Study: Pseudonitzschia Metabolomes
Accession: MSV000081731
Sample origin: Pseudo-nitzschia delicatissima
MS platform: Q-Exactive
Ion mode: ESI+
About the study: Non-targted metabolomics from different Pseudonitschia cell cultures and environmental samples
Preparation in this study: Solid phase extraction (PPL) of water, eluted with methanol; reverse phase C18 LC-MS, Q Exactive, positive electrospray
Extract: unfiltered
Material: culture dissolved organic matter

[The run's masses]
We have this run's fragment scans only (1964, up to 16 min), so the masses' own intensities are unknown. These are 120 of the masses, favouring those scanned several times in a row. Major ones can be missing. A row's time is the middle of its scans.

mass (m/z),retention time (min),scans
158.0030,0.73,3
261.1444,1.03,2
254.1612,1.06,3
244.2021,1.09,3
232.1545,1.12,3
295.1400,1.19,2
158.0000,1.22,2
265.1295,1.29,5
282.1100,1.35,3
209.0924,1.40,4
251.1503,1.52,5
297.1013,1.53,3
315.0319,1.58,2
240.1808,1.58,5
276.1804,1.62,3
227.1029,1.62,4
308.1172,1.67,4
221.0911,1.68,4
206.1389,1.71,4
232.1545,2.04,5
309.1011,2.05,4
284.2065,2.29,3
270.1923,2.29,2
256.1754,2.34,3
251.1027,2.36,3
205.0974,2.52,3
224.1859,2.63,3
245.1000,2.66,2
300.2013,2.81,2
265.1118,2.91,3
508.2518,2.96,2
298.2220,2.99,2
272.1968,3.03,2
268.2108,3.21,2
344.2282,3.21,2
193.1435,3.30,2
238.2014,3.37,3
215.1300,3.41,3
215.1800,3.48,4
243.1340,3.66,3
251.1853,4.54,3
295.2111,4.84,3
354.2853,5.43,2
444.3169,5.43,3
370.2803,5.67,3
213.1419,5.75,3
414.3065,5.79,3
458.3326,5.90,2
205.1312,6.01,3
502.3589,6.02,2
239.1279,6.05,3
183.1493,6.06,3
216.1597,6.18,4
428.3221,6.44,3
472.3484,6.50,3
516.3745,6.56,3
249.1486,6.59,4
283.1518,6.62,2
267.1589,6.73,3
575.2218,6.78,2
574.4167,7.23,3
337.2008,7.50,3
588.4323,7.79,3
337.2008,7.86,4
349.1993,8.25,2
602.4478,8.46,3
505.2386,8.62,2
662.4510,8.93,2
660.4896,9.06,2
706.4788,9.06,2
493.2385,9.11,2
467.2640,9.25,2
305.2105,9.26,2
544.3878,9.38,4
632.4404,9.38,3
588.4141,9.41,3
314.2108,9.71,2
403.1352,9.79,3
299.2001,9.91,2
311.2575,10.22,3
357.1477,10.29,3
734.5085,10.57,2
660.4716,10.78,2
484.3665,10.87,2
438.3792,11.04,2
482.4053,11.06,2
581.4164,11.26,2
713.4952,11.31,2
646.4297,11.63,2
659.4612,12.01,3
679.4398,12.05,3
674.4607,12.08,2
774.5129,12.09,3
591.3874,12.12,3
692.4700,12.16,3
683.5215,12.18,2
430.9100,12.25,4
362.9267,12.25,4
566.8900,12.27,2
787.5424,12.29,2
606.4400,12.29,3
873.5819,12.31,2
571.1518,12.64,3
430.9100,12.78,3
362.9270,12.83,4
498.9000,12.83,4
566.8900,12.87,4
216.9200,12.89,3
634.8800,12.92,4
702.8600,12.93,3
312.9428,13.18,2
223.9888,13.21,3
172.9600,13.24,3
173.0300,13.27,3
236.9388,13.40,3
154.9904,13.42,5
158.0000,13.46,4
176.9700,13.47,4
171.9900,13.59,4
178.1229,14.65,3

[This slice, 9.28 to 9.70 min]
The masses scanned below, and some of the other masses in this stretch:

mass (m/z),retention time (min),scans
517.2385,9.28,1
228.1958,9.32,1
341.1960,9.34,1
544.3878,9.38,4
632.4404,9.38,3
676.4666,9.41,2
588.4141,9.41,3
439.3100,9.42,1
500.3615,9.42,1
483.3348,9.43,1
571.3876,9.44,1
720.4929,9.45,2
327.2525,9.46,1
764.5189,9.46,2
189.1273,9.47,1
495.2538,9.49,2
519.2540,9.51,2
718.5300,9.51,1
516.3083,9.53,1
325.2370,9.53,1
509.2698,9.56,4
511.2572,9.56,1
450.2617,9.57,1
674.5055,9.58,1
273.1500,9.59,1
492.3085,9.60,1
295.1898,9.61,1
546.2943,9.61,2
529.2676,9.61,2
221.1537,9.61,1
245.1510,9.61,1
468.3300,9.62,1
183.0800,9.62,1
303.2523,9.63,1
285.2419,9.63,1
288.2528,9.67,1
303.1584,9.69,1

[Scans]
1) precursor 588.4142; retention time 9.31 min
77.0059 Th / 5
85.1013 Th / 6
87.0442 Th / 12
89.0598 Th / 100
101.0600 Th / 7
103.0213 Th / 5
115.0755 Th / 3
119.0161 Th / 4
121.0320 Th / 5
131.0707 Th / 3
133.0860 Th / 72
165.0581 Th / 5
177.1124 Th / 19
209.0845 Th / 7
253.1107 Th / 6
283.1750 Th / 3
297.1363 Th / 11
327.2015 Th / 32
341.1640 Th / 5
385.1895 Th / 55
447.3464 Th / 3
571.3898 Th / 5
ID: Assigned product ions: 327.2015 C14H31O8+, 297.1363 C12H25O6S+, 177.1124 C8H17O4+, 133.0860 C6H13O3+, 89.0598 C4H9O2+, 87.0442 C4H7O2+. Tentative composition C28H62NO9S+. Confidence 0.64.

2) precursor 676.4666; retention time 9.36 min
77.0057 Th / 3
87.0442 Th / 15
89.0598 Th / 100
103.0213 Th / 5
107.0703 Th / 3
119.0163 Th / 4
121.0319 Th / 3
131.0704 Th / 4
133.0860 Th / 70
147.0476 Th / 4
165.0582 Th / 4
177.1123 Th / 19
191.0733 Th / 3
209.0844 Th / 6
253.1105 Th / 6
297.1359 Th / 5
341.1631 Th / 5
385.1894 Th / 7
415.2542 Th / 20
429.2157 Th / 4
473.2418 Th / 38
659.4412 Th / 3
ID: Fragments with one fitting formula: 133.0860 C6H13O3+, 89.0598 C4H9O2+, 87.0442 C4H7O2+. Possible markers: 133.0860 (polyethylene glycol unit), 89.0598 (polyethylene glycol unit). Formula: undetermined. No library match.

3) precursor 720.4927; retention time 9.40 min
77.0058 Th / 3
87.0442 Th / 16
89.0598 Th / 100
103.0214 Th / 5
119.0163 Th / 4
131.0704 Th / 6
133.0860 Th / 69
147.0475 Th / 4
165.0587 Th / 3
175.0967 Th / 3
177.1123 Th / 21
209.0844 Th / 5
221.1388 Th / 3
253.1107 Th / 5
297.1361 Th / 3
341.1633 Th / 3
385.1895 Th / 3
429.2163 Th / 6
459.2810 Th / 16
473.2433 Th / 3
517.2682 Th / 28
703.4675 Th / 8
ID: Tentative composition C37H70NO12+. This spectrum alone may not be enough to confirm it. Confidence 0.53.
Possible structures for C37H66O12 [M+NH4]+ (probability):
CCCCCCCCCc1ccc(OCCOCCOCCOCCOCCOCCOCCOCCOCCOCCOC(C)=O)cc1: 0.21
not listed: 0.79

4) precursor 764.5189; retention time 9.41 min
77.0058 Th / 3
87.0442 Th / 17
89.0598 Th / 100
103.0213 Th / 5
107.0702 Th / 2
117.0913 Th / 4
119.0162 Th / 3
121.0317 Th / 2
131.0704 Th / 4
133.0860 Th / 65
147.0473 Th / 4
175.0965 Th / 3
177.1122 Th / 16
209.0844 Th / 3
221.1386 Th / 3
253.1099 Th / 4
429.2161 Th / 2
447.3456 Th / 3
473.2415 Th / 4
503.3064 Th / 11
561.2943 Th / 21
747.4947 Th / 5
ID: Fragments with one fitting formula: 133.0860 C6H13O3+, 89.0598 C4H9O2+, 87.0442 C4H7O2+. Possible markers: 133.0860 (polyethylene glycol unit), 89.0598 (polyethylene glycol unit). Formula: undetermined. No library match.

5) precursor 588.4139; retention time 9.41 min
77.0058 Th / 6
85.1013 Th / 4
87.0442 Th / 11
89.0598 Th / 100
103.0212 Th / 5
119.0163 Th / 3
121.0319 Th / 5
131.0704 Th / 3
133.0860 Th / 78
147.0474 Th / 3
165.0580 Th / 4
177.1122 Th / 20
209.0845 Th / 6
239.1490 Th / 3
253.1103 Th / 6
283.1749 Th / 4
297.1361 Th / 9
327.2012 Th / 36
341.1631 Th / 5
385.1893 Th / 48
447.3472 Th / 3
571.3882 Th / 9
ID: Assigned ions: 133.0860 C6H13O3+, 89.0598 C4H9O2+. Tentative composition C28H62NO9S+. Confidence 0.64.

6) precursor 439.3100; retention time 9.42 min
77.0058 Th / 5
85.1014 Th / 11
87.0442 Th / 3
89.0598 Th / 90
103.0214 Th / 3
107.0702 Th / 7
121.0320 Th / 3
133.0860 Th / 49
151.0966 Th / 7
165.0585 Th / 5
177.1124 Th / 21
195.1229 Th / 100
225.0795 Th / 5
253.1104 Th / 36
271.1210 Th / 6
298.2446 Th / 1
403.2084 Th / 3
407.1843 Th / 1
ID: Fragments with one fitting formula: 133.0860 C6H13O3+, 107.0702 C4H11O3+, 89.0598 C4H9O2+, 85.1014 C6H13+. Possible markers: 133.0860 (polyethylene glycol unit), 89.0598 (polyethylene glycol unit). Formula: undetermined. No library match.

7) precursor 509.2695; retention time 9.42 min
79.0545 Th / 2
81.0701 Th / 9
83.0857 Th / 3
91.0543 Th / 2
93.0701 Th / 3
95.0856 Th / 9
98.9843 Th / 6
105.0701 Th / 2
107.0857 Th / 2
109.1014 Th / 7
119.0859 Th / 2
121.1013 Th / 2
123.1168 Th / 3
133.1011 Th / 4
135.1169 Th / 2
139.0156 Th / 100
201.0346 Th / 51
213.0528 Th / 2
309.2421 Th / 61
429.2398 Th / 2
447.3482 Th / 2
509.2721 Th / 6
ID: Fragments with one fitting formula: 109.1014 C8H13+, 95.0856 C7H11+, 81.0701 C6H9+. Formula: undetermined. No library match.

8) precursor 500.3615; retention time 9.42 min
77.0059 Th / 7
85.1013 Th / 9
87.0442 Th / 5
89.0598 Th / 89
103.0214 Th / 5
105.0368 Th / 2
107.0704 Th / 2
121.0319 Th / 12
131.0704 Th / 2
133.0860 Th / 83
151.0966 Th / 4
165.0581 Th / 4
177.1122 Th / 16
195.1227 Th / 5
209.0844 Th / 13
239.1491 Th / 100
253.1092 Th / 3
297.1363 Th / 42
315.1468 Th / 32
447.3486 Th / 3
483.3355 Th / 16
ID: Mass differences fit NH3 to 483.3355. Fragments with one fitting formula: 133.0860 C6H13O3+, 89.0598 C4H9O2+, 85.1013 C6H13+. Possible markers: 133.0860 (polyethylene glycol unit), 89.0598 (polyethylene glycol unit). Formula: undetermined. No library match.

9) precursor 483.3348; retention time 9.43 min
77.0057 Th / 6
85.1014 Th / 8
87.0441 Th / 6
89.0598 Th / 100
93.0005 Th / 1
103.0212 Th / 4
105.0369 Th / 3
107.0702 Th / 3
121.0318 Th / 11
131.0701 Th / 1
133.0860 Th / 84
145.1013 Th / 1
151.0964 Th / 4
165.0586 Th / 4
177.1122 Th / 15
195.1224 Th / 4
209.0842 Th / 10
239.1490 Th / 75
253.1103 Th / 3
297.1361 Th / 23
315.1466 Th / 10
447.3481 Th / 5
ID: Peaks explained: 297.1361 C12H25O6S+, 239.1490 C10H23O6+, 121.0318 C4H9O2S+. Tentative composition C24H51O7S+. Confidence 0.53.

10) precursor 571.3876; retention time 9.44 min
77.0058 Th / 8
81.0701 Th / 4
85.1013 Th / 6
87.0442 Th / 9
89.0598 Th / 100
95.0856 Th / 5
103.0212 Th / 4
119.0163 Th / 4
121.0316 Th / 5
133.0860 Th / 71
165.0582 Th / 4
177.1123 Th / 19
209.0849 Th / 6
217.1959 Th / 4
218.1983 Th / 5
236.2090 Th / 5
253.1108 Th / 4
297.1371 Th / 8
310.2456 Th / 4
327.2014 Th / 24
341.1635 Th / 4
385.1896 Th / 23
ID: Fragments with one fitting formula: 133.0860 C6H13O3+, 89.0598 C4H9O2+, 87.0442 C4H7O2+, 85.1013 C6H13+. Possible markers: 133.0860 (polyethylene glycol unit), 89.0598 (polyethylene glycol unit). Formula candidates: C28H59O9S+, score 0.22. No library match.

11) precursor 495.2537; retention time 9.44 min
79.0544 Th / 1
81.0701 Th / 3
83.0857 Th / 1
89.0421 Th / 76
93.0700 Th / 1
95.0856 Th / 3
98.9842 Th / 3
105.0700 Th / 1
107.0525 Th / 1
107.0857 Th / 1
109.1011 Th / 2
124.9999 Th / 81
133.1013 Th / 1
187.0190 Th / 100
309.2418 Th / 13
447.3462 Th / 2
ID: Formula candidates: C28H40NaO4S+, score 0.12. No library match.

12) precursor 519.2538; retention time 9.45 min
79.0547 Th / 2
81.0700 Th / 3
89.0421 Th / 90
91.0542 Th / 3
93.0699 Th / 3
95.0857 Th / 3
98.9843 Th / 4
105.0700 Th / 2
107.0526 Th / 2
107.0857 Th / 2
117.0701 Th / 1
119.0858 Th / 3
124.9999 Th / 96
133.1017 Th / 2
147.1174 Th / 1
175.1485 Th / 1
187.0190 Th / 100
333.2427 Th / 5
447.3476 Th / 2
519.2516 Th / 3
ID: Fragment formulas: 333.2427 C21H33O3+, 124.9999 C2H6O4P+, 89.0421 C4H9S+. Tentative composition C25H44O7PS+. Confidence 0.58.

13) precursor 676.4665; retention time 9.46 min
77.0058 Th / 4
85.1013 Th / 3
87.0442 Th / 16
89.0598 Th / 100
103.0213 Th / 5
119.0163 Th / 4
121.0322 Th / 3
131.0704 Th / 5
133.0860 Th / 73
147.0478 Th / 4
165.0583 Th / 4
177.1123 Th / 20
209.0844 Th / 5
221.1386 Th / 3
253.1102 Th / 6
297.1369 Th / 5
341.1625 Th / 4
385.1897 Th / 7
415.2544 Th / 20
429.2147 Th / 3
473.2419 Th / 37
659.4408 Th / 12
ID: Mass differences fit NH3 to 659.4408. Fragments with one fitting formula: 133.0860 C6H13O3+, 131.0704 C6H11O3+, 89.0598 C4H9O2+, 87.0442 C4H7O2+. Possible markers: 133.0860 (polyethylene glycol unit), 89.0598 (polyethylene glycol unit). Formula: undetermined. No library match.

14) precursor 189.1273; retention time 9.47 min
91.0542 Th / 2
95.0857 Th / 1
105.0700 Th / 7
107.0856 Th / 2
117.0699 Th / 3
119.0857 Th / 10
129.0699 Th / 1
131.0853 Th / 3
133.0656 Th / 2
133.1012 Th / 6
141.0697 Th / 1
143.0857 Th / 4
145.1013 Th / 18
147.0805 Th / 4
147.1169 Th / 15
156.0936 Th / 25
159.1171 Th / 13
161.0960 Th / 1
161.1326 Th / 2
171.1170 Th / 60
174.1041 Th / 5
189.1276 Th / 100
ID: The ion is C13H17O+. Confidence 1.00.

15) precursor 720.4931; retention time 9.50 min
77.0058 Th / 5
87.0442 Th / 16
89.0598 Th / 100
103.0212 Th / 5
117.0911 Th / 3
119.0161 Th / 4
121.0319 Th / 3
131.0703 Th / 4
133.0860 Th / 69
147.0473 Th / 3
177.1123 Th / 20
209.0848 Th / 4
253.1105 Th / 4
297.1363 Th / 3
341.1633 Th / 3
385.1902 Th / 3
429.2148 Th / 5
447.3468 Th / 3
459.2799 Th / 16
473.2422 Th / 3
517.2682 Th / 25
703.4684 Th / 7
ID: Tentative composition C37H70NO12+. This spectrum alone may not be enough to confirm it. Confidence 0.63.
Possible structures for C37H66O12 [M+NH4]+ (probability):
CCCCCCCCCc1ccc(OCCOCCOCCOCCOCCOCCOCCOCCOCCOCCOC(C)=O)cc1: 0.25
not listed: 0.75

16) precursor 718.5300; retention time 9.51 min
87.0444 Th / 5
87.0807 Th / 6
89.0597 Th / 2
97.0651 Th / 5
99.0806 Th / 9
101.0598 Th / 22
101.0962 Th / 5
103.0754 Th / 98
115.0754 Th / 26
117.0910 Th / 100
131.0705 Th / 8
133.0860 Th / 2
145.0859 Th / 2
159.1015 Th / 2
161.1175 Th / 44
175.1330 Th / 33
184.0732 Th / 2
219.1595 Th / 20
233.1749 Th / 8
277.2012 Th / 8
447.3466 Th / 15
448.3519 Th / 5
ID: Assigned ions: 175.1330 C9H19O3+, 161.1175 C8H17O3+, 117.0910 C6H13O2+, 115.0754 C6H11O2+, 103.0754 C5H11O2+, 101.0598 C5H9O2+. C35H76NO13+; most likely C35H72O13 as [M+NH4]+. No structure assigned. Confidence 0.90.
Possible structures for C35H72O13 [M+NH4]+ (probability):
CC(O)COC(C)COC(C)COC(C)COC(C)COC(C)COC(C)COC(C)COC(C)COC(C)COC(C)COCCO (in silico): 0.13
CC(CO)OCC(C)OCC(C)OCC(C)OCC(C)OCC(C)OCC(C)OCC(C)OCC(C)OCC(C)OCC(C)OCCO (in silico): 0.05
not listed: 0.82

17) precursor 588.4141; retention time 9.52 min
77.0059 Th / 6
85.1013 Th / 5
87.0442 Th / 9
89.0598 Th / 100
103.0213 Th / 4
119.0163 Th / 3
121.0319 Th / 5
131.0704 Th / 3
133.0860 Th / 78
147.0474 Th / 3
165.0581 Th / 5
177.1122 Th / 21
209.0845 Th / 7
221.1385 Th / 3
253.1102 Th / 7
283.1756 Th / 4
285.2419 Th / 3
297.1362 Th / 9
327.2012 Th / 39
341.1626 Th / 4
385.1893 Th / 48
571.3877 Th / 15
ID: Mass differences fit NH3 to 571.3877. Tentative composition C28H62NO9S+. Confidence 0.64.

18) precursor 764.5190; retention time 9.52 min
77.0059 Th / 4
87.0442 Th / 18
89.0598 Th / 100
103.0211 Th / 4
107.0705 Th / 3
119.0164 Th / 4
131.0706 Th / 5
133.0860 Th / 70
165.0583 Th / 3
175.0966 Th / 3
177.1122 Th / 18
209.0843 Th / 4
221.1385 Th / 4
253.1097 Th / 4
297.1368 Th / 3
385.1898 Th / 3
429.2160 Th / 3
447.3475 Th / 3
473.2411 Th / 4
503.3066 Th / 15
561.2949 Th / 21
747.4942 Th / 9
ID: Fragments with one fitting formula: 133.0860 C6H13O3+, 89.0598 C4H9O2+, 87.0442 C4H7O2+. Possible markers: 133.0860 (polyethylene glycol unit), 89.0598 (polyethylene glycol unit). Formula: undetermined. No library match.

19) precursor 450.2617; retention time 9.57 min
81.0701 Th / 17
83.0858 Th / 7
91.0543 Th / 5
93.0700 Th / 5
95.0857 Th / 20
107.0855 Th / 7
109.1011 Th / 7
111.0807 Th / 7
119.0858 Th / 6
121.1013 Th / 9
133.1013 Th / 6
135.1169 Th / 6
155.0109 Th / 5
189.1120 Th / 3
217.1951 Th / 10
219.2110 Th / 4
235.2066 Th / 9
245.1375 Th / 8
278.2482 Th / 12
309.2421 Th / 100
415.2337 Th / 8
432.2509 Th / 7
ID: Peaks explained: 309.2421 C19H33O3+, 95.0857 C7H11+, 81.0701 C6H9+. [M+H]+ of LPE 16:2, C21H40NO7P (rule-based lipid annotation). The chain is known only by its carbons and double bonds.

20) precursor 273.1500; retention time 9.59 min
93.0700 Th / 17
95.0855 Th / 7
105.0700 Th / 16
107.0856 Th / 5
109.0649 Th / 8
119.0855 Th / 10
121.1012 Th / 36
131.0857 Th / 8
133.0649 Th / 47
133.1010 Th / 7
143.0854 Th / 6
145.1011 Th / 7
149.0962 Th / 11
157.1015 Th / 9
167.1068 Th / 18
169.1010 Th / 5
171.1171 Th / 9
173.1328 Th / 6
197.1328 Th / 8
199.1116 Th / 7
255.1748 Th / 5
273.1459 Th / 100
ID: Fragments with one fitting formula: 149.0962 C10H13O+, 121.1012 C9H13+, 119.0855 C9H11+, 105.0700 C8H9+, 93.0700 C7H9+. Formula: undetermined. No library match.

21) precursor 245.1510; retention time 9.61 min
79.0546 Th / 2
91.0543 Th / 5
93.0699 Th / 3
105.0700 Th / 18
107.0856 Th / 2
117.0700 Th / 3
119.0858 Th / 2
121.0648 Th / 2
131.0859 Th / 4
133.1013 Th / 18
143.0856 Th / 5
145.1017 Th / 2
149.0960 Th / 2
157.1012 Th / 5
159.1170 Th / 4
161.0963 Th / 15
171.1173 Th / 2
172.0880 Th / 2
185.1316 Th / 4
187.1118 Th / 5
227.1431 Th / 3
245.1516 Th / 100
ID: Fragments with one fitting formula: 133.1013 C10H13+, 119.0858 C9H11+, 105.0700 C8H9+, 93.0699 C7H9+, 91.0543 C7H7+. Possible markers: 91.0543 (benzyl or tropylium). Formula candidates: C14H22NaO2+, score 0.13. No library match.

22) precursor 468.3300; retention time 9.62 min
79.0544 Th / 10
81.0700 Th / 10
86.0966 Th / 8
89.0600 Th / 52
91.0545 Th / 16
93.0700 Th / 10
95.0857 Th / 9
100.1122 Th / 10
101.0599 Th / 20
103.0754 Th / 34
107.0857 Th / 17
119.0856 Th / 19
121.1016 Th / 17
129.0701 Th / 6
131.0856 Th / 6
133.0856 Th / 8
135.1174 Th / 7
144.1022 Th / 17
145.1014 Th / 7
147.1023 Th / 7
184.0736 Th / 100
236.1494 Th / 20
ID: Assigned product ions: 236.1494 C10H22NO5+, 119.0856 C9H11+, 103.0754 C5H11O2+, 101.0599 C5H9O2+. [M+H]+ of LDGTS 16:3, C26H45NO6 (rule-based lipid annotation).

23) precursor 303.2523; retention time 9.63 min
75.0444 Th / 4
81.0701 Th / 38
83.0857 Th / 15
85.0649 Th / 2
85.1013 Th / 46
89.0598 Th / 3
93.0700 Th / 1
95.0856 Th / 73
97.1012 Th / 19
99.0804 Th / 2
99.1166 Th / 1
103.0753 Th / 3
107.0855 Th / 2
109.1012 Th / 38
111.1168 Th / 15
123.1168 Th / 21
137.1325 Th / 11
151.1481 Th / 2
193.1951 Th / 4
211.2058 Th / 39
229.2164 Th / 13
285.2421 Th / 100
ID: The precursor loses H2O (water) to 285.2421. C17H34O4, [M+H]+: MG 14:0 or an isomer (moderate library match). The spectrum gives chain length, not branching or attachment site. Compound class: monoacylglycerol.

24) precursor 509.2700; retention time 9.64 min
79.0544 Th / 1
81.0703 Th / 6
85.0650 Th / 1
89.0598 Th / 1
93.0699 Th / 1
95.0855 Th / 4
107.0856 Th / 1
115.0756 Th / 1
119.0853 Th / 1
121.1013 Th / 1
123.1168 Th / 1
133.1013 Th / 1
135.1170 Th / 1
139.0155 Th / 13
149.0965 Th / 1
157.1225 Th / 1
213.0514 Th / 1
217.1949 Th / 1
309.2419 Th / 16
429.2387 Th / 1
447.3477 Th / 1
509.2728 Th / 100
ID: Fragments with one fitting formula: 149.0965 C10H13O+, 133.1013 C10H13+, 121.1013 C9H13+, 95.0855 C7H11+, 81.0703 C6H9+. Formula: undetermined. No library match.

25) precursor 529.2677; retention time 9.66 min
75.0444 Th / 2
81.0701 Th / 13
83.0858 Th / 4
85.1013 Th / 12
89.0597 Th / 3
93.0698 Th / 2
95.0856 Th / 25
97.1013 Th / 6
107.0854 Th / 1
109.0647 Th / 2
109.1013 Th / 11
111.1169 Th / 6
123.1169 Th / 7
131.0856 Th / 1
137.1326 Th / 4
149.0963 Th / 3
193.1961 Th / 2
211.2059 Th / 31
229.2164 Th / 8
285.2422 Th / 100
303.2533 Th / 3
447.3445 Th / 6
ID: Fragment formulas: 285.2422 C17H33O3+, 211.2059 C14H27O+. Likely the lipid SQMG 14:0 (C23H44O11S, [M+H]+). Confidence 0.83.

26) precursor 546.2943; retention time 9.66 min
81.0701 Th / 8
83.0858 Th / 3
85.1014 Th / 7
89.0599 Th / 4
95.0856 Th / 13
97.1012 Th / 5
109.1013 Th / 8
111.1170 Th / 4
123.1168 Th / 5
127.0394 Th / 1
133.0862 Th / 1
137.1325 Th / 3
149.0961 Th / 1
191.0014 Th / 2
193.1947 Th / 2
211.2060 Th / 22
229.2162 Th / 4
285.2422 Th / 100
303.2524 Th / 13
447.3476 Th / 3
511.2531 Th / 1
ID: Appears at about the same time as scan 25, and the two masses fit one molecule, C23H44O11S, as [M+H]+ there and [M+NH4]+ here. Assigned product ions: 303.2524 C17H35O4+, 285.2422 C17H33O3+, 211.2060 C14H27O+, 95.0856 C7H11+. Tentatively the lipid SQMG 14:0 (C23H44O11S, [M+NH4]+). Confidence 0.67.

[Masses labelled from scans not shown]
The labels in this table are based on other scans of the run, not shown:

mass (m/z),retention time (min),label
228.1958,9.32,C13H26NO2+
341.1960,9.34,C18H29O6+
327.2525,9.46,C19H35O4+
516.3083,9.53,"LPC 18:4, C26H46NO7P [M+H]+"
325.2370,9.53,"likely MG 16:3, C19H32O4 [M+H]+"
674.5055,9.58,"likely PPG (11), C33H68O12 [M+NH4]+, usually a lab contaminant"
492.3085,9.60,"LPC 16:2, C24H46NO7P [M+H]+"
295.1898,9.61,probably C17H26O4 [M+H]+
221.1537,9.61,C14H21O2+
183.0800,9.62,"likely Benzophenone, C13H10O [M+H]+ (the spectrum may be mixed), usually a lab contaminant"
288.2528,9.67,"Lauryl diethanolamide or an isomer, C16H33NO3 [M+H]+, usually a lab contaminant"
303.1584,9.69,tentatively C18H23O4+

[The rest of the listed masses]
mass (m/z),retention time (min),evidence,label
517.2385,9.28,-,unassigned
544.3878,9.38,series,"likely a PEG-type polymer or detergent, in a series with steps of C2H4O"
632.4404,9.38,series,"likely a PEG-type polymer or detergent, in a series with steps of C2H4O"
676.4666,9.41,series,"likely a PEG-type polymer or detergent, in a series with steps of C2H4O"
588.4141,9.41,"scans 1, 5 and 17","tentatively C28H62NO9S+, in a PEG-type series, so probably a contaminant"
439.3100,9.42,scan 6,unassigned
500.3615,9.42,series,"likely a PEG-type polymer or detergent, in a series with steps of C2H4O"
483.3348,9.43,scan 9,tentatively C24H51O7S+
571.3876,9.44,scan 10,unassigned
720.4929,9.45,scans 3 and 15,"tentatively C37H70NO12+, in a PEG-type series, so probably a contaminant"
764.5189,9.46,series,"likely a PEG-type polymer or detergent, in a series with steps of C2H4O"
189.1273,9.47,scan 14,C13H17O+
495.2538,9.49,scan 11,unassigned
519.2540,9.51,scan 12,tentatively C25H44O7PS+
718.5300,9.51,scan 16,probably C35H72O13 [M+NH4]+
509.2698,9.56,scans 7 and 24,unassigned
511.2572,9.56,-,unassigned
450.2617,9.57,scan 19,"LPE 16:2, C21H40NO7P [M+H]+"
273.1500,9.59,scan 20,unassigned
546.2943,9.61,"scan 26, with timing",probably [M+NH4]+ of the molecule that gives 529.2676 (likely SQMG 14:0)
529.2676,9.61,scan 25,"likely SQMG 14:0, C23H44O11S [M+H]+"
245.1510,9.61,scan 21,unassigned
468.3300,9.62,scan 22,"LDGTS 16:3, C26H45NO6 [M+H]+"
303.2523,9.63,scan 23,"tentatively MG 14:0 or an isomer, C17H34O4 [M+H]+"
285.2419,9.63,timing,probably [M+H-H2O]+ of the molecule that gives 303.2523 (tentatively MG 14:0 or an isomer)

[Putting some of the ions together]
- At 9.61 min, 2 masses probably come from one molecule, likely SQMG 14:0 (C23H44O11S): 529.2676 [M+H]+ and 546.2943 [M+NH4]+.
- At 9.63 min, 2 masses probably come from one molecule, tentatively MG 14:0 or an isomer (C17H34O4): 303.2523 [M+H]+ and 285.2419 [M+H-H2O]+.